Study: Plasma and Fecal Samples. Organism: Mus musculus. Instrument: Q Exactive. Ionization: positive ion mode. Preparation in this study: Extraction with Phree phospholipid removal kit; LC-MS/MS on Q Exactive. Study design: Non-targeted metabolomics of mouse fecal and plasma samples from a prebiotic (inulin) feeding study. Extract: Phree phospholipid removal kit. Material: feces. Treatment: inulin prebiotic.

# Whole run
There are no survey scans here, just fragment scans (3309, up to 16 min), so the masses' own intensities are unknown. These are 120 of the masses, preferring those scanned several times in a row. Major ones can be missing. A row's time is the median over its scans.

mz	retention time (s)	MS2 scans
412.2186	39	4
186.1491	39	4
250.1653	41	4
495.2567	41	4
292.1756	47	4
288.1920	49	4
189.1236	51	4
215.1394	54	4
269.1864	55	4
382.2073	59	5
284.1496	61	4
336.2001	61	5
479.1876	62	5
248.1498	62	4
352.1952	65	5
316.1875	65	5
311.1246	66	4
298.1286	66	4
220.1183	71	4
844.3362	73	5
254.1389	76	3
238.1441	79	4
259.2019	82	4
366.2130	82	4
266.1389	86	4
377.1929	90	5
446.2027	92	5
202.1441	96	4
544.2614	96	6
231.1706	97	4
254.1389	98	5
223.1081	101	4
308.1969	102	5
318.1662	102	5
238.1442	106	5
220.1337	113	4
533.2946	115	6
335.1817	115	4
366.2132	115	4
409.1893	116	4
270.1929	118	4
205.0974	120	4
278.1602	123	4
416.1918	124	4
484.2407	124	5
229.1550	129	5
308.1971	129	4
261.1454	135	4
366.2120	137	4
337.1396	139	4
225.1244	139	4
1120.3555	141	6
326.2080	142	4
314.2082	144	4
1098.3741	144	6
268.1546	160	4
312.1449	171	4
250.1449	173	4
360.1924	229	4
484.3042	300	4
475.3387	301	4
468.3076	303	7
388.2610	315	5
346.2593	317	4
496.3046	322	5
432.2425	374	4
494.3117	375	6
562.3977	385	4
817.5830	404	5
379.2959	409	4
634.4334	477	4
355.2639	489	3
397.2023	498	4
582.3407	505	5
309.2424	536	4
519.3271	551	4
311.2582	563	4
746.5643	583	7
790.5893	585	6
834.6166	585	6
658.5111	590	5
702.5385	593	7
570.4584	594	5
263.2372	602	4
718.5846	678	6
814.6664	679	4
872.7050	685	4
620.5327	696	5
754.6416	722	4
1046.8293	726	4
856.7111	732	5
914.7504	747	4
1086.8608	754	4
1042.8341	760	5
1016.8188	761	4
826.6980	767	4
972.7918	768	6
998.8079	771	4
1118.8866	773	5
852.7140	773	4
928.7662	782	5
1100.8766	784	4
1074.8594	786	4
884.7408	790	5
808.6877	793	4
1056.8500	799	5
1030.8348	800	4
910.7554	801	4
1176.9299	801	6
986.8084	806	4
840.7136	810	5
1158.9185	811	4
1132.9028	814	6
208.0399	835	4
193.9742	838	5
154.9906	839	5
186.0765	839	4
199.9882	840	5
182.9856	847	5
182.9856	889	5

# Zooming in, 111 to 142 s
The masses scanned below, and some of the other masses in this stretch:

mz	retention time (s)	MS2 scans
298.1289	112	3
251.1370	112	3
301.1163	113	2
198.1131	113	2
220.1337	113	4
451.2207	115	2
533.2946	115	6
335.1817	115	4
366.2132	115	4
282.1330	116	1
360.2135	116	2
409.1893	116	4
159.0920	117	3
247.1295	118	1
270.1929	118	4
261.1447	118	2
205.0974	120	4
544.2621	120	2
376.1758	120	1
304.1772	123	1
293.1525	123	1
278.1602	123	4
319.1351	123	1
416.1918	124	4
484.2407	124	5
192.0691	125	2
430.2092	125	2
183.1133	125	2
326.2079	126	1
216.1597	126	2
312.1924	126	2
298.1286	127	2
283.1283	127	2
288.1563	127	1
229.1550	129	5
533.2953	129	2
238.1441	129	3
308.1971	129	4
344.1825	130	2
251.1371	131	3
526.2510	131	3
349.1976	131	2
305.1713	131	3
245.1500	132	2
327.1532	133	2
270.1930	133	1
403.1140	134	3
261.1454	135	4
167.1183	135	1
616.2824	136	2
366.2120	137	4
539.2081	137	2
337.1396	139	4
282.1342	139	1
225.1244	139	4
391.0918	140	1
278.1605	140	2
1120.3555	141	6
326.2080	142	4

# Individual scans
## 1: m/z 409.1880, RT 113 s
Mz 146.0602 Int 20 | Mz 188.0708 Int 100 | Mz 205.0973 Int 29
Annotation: Composition C22H25N4O4+; not identified further. (p = 0.99).
Assigned peaks:
205.0973 C11H13N2O2+
188.0708 C11H10NO2+
146.0602 C9H8NO+

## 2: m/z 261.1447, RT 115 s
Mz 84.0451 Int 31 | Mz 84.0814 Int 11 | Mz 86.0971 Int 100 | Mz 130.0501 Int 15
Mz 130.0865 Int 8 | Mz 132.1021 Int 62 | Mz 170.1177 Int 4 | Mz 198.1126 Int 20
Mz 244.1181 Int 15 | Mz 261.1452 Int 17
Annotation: [M+H]+, C11H20N2O5, CC(C)CC(N=C(O)CCC(N)C(=O)O)C(=O)O, gamma-Glutamylleucine [level 2] Regioisomers cannot be ruled out by MS2.
Assigned peaks:
261.1452 C11H21N2O5+ precursor
244.1181 C11H18NO5+ (loss of NH3)
198.1126 C10H16NO3+ (loss of CH5NO2)
170.1177 C9H16NO2+ (loss of C2H5NO3)
132.1021 C6H14NO2+
130.0501 C5H8NO3+
86.0971 C5H12N+
84.0451 C4H6NO+

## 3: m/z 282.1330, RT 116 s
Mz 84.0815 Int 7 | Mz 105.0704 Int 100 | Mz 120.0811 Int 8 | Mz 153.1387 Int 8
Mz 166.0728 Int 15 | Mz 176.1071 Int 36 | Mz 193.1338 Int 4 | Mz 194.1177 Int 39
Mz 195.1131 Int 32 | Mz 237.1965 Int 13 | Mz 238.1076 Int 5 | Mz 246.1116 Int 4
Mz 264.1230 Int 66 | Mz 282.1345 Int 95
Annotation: Ion C14H20NO5+, likely [M+H]+ of C14H19NO5; structure open. (p = 0.76).
Assigned peaks:
282.1345 C14H20NO5+ precursor
264.1230 C14H18NO4+ (loss of H2O)
238.1076 C12H16NO4+ (loss of C2H4O)
194.1177 C11H16NO2+ (loss of C3H4O3)
176.1071 C11H14NO+
120.0811 C8H10N+
105.0704 C8H9+
84.0815 C5H10N+

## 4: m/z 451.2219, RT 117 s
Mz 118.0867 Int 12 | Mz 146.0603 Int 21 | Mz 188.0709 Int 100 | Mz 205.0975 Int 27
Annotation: Small ions: 118.0867 C5H12NO2+. Candidate ion formulas, none certain: C26H31N2O5+, score 0.30.

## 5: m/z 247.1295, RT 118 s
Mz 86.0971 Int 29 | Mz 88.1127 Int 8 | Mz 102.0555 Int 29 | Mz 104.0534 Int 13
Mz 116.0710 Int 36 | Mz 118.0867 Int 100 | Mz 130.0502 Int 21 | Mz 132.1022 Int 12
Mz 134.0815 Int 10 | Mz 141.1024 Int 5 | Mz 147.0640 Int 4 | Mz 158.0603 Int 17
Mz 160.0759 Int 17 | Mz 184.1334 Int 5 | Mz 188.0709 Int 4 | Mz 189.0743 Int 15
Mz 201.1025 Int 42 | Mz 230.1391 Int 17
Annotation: Tentative composition C10H19N2O5+. (p = 0.55). Class: Carboxylic acids and derivatives.
Ranked candidates for C10H18N2O5 [M+H]+:
gamma-glutamylvaline, CC(C)C(NC(=O)CCC(N)C(=O)O)C(=O)O, p=0.15
not listed, p=0.85
Assigned peaks:
158.0603 C10H8NO+
141.1024 C7H13N2O+
134.0815 C5H12NO3+
132.1022 C6H14NO2+
130.0502 C5H8NO3+
118.0867 C5H12NO2+
116.0710 C5H10NO2+
102.0555 C4H8NO2+
88.1127 C5H14N+
86.0971 C5H12N+

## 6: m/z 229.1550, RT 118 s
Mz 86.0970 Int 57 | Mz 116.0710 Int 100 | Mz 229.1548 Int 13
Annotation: Ion C11H21N2O3+, likely [M+H]+ of C11H20N2O3; structure open. (p = 0.99). Class: Carboxylic acids and derivatives.
Ranked candidates for C11H20N2O3 [M+H]+:
H-Ile-Pro-OH, CCC(C)C(N)C(=O)N1CCCC1C(=O)O, p=0.29
Leucylproline, CC(C)CC(N)C(=O)N1CCCC1C(=O)O, p=0.17
not listed, p=0.54
Assigned peaks:
229.1548 C11H21N2O3+ precursor
116.0710 C5H10NO2+
86.0970 C5H12N+

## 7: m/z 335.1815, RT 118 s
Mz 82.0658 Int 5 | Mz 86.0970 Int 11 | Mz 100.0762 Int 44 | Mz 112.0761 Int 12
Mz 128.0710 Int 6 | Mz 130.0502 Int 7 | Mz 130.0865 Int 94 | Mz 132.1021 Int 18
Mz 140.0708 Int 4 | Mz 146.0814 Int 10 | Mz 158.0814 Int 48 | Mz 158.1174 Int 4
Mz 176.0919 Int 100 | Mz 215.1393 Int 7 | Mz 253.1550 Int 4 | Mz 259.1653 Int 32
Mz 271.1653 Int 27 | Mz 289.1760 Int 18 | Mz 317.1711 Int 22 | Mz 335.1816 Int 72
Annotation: Ion C14H27N2O7+, likely [M+H]+ of C14H26N2O7; structure open. (p = 0.98).
Assigned peaks:
335.1816 C14H27N2O7+ precursor
317.1711 C14H25N2O6+ (loss of H2O)
289.1760 C13H25N2O5+ (loss of CH2O2)
271.1653 C13H23N2O4+ (loss of CH2O2 + H2O)
259.1653 C12H23N2O4+ (loss of C2H4O3)
253.1550 C13H21N2O3+
215.1393 C10H19N2O3+
176.0919 C7H14NO4+
158.1174 C8H16NO2+
158.0814 C7H12NO3+
146.0814 C6H12NO3+
140.0708 C7H10NO2+
132.1021 C6H14NO2+
130.0865 C6H12NO2+
130.0502 C5H8NO3+
128.0710 C6H10NO2+
112.0761 C6H10NO+
100.0762 C5H10NO+
86.0970 C5H12N+
82.0658 C5H8N+

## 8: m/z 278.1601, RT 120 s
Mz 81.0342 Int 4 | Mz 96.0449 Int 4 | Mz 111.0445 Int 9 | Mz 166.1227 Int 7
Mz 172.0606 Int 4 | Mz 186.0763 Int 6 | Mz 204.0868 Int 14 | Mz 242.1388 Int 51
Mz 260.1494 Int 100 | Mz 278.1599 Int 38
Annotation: Tentative composition C12H24NO6+. (p = 0.83).
Assigned peaks:
278.1599 C12H24NO6+ precursor
260.1494 C12H22NO5+ (loss of H2O)
242.1388 C12H20NO4+ (loss of 2 H2O)
204.0868 C8H14NO5+ (loss of C4H10O)
166.1227 C10H16NO+
111.0445 C6H7O2+
96.0449 C5H6NO+
81.0342 C5H5O+

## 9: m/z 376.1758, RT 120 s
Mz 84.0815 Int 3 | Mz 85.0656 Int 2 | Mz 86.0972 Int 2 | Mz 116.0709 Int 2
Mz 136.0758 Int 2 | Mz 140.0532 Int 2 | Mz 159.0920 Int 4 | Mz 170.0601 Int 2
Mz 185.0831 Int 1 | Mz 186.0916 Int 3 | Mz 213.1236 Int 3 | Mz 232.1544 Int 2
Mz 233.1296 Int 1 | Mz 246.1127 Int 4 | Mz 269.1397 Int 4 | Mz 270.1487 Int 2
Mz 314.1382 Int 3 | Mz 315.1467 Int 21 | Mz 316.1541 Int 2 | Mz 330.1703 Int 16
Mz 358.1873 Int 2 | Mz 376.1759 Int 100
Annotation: Tentative composition C20H26NO6+. (p = 0.67).
Assigned peaks:
376.1759 C20H26NO6+ precursor
330.1703 C19H24NO4+ (loss of CH2O2)
316.1541 C18H22NO4+ (loss of C2H4O2)
315.1467 C18H21NO4+•
314.1382 C18H20NO4+ (loss of C2H6O2)
270.1487 C17H20NO2+
269.1397 C14H21O5+
246.1127 C14H16NO3+
186.0916 C12H12NO+
170.0601 C11H8NO+
136.0758 C8H10NO+
116.0709 C5H10NO2+
86.0972 C5H12N+
85.0656 C5H9O+
84.0815 C5H10N+

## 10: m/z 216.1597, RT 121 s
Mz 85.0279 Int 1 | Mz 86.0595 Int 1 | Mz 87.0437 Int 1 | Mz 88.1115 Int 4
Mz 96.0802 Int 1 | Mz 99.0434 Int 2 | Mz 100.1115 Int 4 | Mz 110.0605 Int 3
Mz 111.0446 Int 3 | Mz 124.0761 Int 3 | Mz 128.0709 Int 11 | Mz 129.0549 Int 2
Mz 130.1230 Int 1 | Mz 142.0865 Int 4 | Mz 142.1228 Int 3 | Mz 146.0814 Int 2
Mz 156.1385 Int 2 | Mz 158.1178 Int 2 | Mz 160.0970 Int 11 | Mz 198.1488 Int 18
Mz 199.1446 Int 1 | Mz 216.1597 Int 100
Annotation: Ion C11H22NO3+, likely [M+H]+ of C11H21NO3; structure open. (p = 0.74).
Assigned peaks:
216.1597 C11H22NO3+ precursor
198.1488 C11H20NO2+ (loss of H2O)
160.0970 C7H14NO3+ (loss of C4H8)
158.1178 C8H16NO2+ (loss of C3H6O)
156.1385 C9H18NO+ (loss of C2H4O2)
146.0814 C6H12NO3+ (loss of C5H10)
142.1228 C8H16NO+ (loss of C3H6O2)
142.0865 C7H12NO2+ (loss of C4H10O)
130.1230 C7H16NO+ (loss of C4H6O2)
129.0549 C6H9O3+ (loss of C5H13N)
128.0709 C6H10NO2+ (loss of C5H12O)
111.0446 C6H7O2+
110.0605 C6H8NO+
100.1115 C6H14N+
99.0434 C5H7O2+
96.0802 C6H10N+
88.1115 C5H14N+
87.0437 C4H7O2+
86.0595 C4H8NO+
85.0279 C4H5O2+

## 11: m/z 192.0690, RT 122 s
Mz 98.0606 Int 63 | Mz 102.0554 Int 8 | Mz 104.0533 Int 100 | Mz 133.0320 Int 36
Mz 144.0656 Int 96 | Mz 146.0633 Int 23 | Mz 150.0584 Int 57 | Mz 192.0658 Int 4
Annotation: [M+H]+ of N-acetyl-dl-methionine (C7H13NO3S); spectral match. CSCCC(NC(C)=O)C(=O)O The spectrum does not separate it from CCCC(=O)NC(CS)C(=O)O.
Assigned peaks:
150.0584 C5H12NO2S+ (loss of C2H2O)
146.0633 C6H12NOS+ (loss of CH2O2)
144.0656 C6H10NO3+ (loss of CH4S)
133.0320 C5H9O2S+ (loss of C2H5NO)
104.0533 C4H10NS+ (loss of C3H4O3)
102.0554 C4H8NO2+ (loss of C3H6OS)
98.0606 C5H8NO+ (loss of C2H6O2S)

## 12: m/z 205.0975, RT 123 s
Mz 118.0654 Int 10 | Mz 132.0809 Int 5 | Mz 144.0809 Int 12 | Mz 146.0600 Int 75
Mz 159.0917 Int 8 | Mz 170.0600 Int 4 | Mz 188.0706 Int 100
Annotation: Level 2: Tryptophan | C11H12N2O2 | [M+H]+ | NC(Cc1c[nH]c2ccccc12)C(=O)O The isomer O=C(O)CNCc1c[nH]c2ccccc12 fits about as well.
Assigned peaks:
188.0706 C11H10NO2+ (loss of NH3)
170.0600 C11H8NO+ (loss of H2O + NH3)
159.0917 C10H11N2+ (loss of CH2O2)
146.0600 C9H8NO+ (loss of C2H5NO)
144.0809 C10H10N+ (loss of CH3NO2)
132.0809 C9H10N+ (loss of C2H3NO2)
118.0654 C8H8N+ (loss of C3H5NO2)

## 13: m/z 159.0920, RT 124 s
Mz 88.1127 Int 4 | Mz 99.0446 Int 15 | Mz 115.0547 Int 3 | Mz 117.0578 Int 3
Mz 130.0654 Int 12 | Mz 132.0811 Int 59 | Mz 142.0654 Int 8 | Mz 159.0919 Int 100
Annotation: Composition C10H11N2+; not identified further. (p = 1.00).
Assigned peaks:
159.0919 C10H11N2+ precursor
142.0654 C10H8N+ (loss of NH3)
132.0811 C9H10N+ (loss of HCN)
130.0654 C9H8N+ (loss of CH3N)
115.0547 C9H7+ (loss of CH4N2)

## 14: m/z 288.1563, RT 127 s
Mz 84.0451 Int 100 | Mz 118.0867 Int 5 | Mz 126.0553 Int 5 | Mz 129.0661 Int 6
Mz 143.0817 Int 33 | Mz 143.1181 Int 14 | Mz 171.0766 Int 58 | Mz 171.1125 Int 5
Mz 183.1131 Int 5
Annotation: Ion C12H22N3O5+, likely [M+H]+ of C12H21N3O5; structure open. (p = 0.80). Class: Carboxylic acids and derivatives.
Ranked candidates for C12H21N3O5 [M+H]+:
CCCC(NC(=O)C(CCC(N)=O)NC(C)=O)C(=O)O (in silico), p=0.11
not listed, p=0.89
Assigned peaks:
183.1131 C9H15N2O2+
171.1125 C8H15N2O2+
171.0766 C7H11N2O3+
143.1181 C7H15N2O+
143.0817 C6H11N2O2+
129.0661 C5H9N2O2+
126.0553 C6H8NO2+
118.0867 C5H12NO2+
84.0451 C4H6NO+

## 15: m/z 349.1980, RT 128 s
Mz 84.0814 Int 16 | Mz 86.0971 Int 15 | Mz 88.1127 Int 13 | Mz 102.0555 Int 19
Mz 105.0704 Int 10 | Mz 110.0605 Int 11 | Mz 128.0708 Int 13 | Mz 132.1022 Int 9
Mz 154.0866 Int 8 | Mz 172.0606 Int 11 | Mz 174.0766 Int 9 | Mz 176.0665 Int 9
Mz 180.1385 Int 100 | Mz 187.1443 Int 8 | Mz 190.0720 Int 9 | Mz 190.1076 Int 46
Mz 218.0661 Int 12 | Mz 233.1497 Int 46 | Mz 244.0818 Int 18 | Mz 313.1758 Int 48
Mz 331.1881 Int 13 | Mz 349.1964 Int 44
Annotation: Losses from the precursor: H2O to 331.1881. Candidate ion formulas, none certain: C15H29N2O7+, score 0.76. If right, neutral C15H28N2O7, [M+H]+. Under C15H29N2O7+: assigned product ions: 331.1881 C15H27N2O6+, 313.1758 C15H25N2O5+, 233.1497 C10H21N2O4+, 218.0661 C8H12NO6+, 190.1076 C8H16NO4+, 190.0720 C7H12NO5+, 187.1443 C9H19N2O2+, 180.1385 C11H18NO+, 174.0766 C7H12NO4+, 172.0606 C7H10NO4+, 154.0866 C8H12NO2+, 132.1022 C6H14NO2+, 128.0708 C6H10NO2+, 110.0605 C6H8NO+, 105.0704 C8H9+, 102.0555 C4H8NO2+, 88.1127 C5H14N+, 86.0971 C5H12N+, 84.0814 C5H10N+.

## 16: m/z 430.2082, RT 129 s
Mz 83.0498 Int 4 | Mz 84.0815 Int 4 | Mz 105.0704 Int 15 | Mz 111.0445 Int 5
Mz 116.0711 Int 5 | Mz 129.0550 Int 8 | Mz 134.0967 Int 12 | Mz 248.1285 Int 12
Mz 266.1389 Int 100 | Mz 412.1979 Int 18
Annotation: Losses from the precursor: H2O to 412.1979. Candidate ion formulas, none certain: C20H32NO9+, score 0.82. Under C20H32NO9+: fragments: 412.1979 C20H30NO8+, 266.1389 C14H20NO4+, 248.1285 C14H18NO3+, 134.0967 C9H12N+, 129.0550 C6H9O3+, 116.0711 C5H10NO2+, 111.0445 C6H7O2+, 105.0704 C8H9+, 84.0815 C5H10N+, 83.0498 C5H7O+.

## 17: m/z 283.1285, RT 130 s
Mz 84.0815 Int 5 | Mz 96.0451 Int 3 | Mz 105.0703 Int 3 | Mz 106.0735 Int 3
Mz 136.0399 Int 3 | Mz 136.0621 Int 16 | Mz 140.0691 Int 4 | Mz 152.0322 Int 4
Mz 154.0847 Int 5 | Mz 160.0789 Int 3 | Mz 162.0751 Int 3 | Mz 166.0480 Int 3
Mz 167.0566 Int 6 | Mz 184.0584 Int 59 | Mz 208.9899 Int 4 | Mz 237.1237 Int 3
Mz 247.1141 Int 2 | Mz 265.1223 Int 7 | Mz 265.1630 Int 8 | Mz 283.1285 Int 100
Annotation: Ion C11H20N2NaO5+, likely [M+Na]+ of C11H20N2O5; structure open. (p = 0.70).
Assigned peaks:
283.1285 C11H20N2NaO5+ precursor
184.0584 C6H11NNaO4+ (loss of C5H9NO)
166.0480 C6H9NNaO3+
154.0847 C6H13NNaO2+
152.0322 C5H7NNaO3+
140.0691 C5H11NNaO2+
136.0399 C7H6NO2+
105.0703 C8H9+
96.0451 C5H6NO+
84.0815 C5H10N+

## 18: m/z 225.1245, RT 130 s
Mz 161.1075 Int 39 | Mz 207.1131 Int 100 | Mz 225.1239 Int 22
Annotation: Tentative composition C11H17N2O3+. This scan alone may not settle the call. (p = 0.77).
Assigned peaks:
225.1239 C11H17N2O3+ precursor
207.1131 C11H15N2O2+ (loss of H2O)
161.1075 C10H13N2+ (loss of CH2O2 + H2O)

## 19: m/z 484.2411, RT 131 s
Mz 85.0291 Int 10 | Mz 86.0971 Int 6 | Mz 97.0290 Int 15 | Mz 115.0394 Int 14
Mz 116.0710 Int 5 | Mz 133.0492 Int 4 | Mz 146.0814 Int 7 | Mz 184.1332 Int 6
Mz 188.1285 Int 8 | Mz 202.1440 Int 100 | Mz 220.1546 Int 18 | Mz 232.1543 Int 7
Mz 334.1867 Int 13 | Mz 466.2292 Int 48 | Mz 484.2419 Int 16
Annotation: Candidate ion formulas, none certain: C20H38NO12+, score 0.65. Under C20H38NO12+: assigned ions: 466.2292 C20H36NO11+, 334.1867 C15H28NO7+, 232.1543 C11H22NO4+, 220.1546 C10H22NO4+, 202.1440 C10H20NO3+, 188.1285 C9H18NO3+, 184.1332 C10H18NO2+, 146.0814 C6H12NO3+, 133.0492 C5H9O4+, 116.0710 C5H10NO2+, 115.0394 C5H7O3+, 97.0290 C5H5O2+, 86.0971 C5H12N+, 85.0291 C4H5O2+.

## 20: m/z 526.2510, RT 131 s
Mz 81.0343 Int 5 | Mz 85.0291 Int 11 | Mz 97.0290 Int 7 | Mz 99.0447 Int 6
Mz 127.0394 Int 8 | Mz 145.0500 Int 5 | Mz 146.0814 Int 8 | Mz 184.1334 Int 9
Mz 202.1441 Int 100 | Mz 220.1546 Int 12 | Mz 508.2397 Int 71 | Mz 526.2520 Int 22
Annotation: Losses from the precursor: H2O to 508.2397, C12H20O10 to 202.1441. Candidate ion formulas, none certain: C22H40NO13+, score 0.78. If right, neutral C22H39NO13, [M+H]+. Under C22H40NO13+: assigned ions: 508.2397 C22H38NO12+, 220.1546 C10H22NO4+, 202.1441 C10H20NO3+, 184.1334 C10H18NO2+, 146.0814 C6H12NO3+, 145.0500 C6H9O4+, 127.0394 C6H7O3+, 99.0447 C5H7O2+, 97.0290 C5H5O2+, 85.0291 C4H5O2+, 81.0343 C5H5O+.

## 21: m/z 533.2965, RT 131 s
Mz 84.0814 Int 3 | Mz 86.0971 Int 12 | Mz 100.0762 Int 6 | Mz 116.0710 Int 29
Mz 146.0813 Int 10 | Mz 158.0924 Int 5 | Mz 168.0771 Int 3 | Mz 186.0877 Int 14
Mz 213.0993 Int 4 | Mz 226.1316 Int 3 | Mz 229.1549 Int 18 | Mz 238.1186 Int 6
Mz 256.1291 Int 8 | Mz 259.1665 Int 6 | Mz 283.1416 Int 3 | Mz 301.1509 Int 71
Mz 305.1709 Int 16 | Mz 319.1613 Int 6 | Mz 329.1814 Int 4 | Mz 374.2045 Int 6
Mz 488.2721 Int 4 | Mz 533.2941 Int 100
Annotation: Small ions: 158.0924 C6H12N3O2+, 146.0813 C6H12NO3+, 116.0710 C5H10NO2+, 100.0762 C5H10NO+, 86.0971 C5H12N+. Often a marker: 86.0971 (leucine or isoleucine immonium); isomers are possible. Candidate ion formulas, none certain: C27H41N4O7+, score 0.19.

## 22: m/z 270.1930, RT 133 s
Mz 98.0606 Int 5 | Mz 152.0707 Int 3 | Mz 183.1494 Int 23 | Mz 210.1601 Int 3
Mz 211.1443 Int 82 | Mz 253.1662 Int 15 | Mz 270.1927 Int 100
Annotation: Tentatively cyclo(L-Leu-Arg), CC(C)CC1NC(=O)C(CCCNC(=N)N)NC1=O or a related isomer (C12H23N5O2, [M+H]+). (p = 0.51). Class: Carboxylic acids and derivatives.
Ranked candidates for C12H23N5O2 [M+H]+:
cyclo(L-Leu-Arg), CC(C)CC1NC(=O)C(CCCNC(=N)N)NC1=O, p=0.36
CCC(C)C1NC(=O)C(CCCNC(=N)N)NC1=O (in silico), p=0.08
not listed, p=0.56
Assigned peaks:
270.1927 C12H24N5O2+ precursor
253.1662 C12H21N4O2+ (loss of NH3)
211.1443 C11H19N2O2+ (loss of CH5N3)
210.1601 C11H20N3O+ (loss of CH4N2O)
183.1494 C10H19N2O+ (loss of C2H5N3O)
152.0707 C8H10NO2+
98.0606 C5H8NO+

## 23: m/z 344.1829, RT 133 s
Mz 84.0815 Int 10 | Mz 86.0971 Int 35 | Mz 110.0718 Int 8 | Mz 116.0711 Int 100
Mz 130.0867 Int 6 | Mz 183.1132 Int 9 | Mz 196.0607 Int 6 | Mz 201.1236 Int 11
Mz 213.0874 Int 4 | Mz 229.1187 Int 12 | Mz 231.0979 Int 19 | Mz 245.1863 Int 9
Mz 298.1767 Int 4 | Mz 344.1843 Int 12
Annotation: Ion C15H26N3O6+, likely [M+H]+ of C15H25N3O6; structure open. (p = 0.99).
Ranked candidates for C15H25N3O6 [M+H]+:
Ile-Asp-Pro, CCC(C)C(N)C(=O)NC(CC(=O)O)C(=O)N1CCCC1C(=O)O, p=0.18
Leu-Asp-Pro, CC(C)CC(N)C(=O)NC(CC(=O)O)C(=O)N1CCCC1C(=O)O, p=0.17
not listed, p=0.65
Assigned peaks:
344.1843 C15H26N3O6+ precursor
298.1767 C14H24N3O4+ (loss of CH2O2)
245.1863 C12H25N2O3+ (loss of C3HNO3)
231.0979 C9H15N2O5+
229.1187 C10H17N2O4+
213.0874 C9H13N2O4+
201.1236 C9H17N2O3+
196.0607 C9H10NO4+
183.1132 C9H15N2O2+
130.0867 C6H12NO2+
116.0711 C5H10NO2+
110.0718 C5H8N3+
86.0971 C5H12N+
84.0815 C5H10N+

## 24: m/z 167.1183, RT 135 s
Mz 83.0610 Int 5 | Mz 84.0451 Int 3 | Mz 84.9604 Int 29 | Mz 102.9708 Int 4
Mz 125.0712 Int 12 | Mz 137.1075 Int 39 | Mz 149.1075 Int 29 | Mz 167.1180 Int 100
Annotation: Composition C9H15N2O+; not identified further. (p = 0.99).
Assigned peaks:
167.1180 C9H15N2O+ precursor
149.1075 C9H13N2+ (loss of H2O)
137.1075 C8H13N2+ (loss of CH2O)
125.0712 C6H9N2O+ (loss of C3H6)
84.0451 C4H6NO+ (loss of C5H9N)
83.0610 C4H7N2+ (loss of C5H8O)

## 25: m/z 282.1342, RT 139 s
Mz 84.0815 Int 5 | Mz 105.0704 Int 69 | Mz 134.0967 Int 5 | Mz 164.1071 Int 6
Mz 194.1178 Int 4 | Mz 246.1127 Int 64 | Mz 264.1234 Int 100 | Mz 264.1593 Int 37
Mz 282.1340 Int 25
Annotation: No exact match. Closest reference: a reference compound, OCC(O)C(O)C(O)C(CO)NCCc1ccccc1 ([M+H]+ 286.1649), shifted by -4.0313 (-H4). That gives C14H19NO5 ([M+H]+). Treat the relationship as a lead only.
Assigned peaks:
282.1340 C14H20NO5+ precursor
264.1234 C14H18NO4+ (loss of H2O)
246.1127 C14H16NO3+ (loss of 2 H2O)
194.1178 C11H16NO2+ (loss of C3H4O3)
164.1071 C10H14NO+
134.0967 C9H12N+
105.0704 C8H9+

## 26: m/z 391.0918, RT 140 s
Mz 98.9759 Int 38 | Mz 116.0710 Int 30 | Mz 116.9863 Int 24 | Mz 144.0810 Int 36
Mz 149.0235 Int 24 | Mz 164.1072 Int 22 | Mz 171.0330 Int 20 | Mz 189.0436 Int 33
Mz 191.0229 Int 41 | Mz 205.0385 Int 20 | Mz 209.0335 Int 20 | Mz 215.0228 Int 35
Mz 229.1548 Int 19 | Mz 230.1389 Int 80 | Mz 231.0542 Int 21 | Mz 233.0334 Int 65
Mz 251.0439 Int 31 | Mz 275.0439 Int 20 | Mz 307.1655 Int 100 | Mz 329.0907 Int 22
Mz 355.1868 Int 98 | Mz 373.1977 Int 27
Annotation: Small ions: 144.0810 C10H10N+, 116.0710 C5H10NO2+.

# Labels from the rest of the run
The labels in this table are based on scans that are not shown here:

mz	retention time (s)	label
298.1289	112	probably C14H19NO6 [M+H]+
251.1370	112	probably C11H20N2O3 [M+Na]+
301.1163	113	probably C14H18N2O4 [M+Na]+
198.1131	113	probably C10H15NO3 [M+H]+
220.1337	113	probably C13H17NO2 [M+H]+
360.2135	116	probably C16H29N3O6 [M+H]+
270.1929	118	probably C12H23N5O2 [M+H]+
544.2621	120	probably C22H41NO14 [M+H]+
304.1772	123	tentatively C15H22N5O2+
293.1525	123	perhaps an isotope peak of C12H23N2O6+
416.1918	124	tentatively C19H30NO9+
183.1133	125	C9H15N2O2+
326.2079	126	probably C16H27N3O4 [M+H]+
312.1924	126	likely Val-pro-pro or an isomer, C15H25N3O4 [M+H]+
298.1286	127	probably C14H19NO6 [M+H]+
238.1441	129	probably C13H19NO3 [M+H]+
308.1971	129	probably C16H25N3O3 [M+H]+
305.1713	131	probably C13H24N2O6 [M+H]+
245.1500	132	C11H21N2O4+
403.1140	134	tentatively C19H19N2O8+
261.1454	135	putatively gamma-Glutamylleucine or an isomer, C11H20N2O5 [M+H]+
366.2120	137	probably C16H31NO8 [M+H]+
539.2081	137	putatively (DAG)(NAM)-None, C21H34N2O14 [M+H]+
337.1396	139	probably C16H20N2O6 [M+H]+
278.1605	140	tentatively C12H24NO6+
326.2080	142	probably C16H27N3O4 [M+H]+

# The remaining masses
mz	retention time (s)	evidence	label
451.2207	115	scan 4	no label
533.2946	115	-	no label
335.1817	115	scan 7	probably C14H26N2O7 [M+H]+
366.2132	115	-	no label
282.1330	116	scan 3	probably C14H19NO5 [M+H]+
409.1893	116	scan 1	C22H25N4O4+
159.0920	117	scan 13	C10H11N2+
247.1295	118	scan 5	tentatively C10H19N2O5+
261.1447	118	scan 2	putatively gamma-Glutamylleucine or an isomer, C11H20N2O5 [M+H]+
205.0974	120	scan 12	putatively Tryptophan or an isomer, C11H12N2O2 [M+H]+
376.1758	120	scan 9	tentatively C20H26NO6+
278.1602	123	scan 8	tentatively C12H24NO6+
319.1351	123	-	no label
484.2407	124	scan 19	no label
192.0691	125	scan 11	putatively N-acetyl-dl-methionine or an isomer, C7H13NO3S [M+H]+
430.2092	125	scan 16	no label
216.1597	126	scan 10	probably C11H21NO3 [M+H]+
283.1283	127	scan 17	probably C11H20N2O5 [M+Na]+
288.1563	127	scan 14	probably C12H21N3O5 [M+H]+
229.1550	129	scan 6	probably C11H20N2O3 [M+H]+
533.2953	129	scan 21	no label
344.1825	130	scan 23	probably C15H25N3O6 [M+H]+
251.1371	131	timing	probably [M+Na]+ of the molecule that gives 229.1550 (C11H20N2O3)
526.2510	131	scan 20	no label
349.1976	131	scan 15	no label
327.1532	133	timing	probably [M+Na]+ of the molecule that gives 305.1713 (C13H24N2O6)
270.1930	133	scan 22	tentatively cyclo(L-Leu-Arg) or an isomer, C12H23N5O2 [M+H]+
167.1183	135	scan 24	C9H15N2O+
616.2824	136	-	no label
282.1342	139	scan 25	probably C14H19NO5 [M+H]+
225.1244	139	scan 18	tentatively C11H17N2O3+
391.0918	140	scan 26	no label
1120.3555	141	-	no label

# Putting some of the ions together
- At 129 s, 2 masses probably come from one molecule, C11H20N2O3: 229.1550 [M+H]+ and 251.1371 [M+Na]+.
- At 131 s, 2 masses probably come from one molecule, C13H24N2O6: 305.1713 [M+H]+ and 327.1532 [M+Na]+.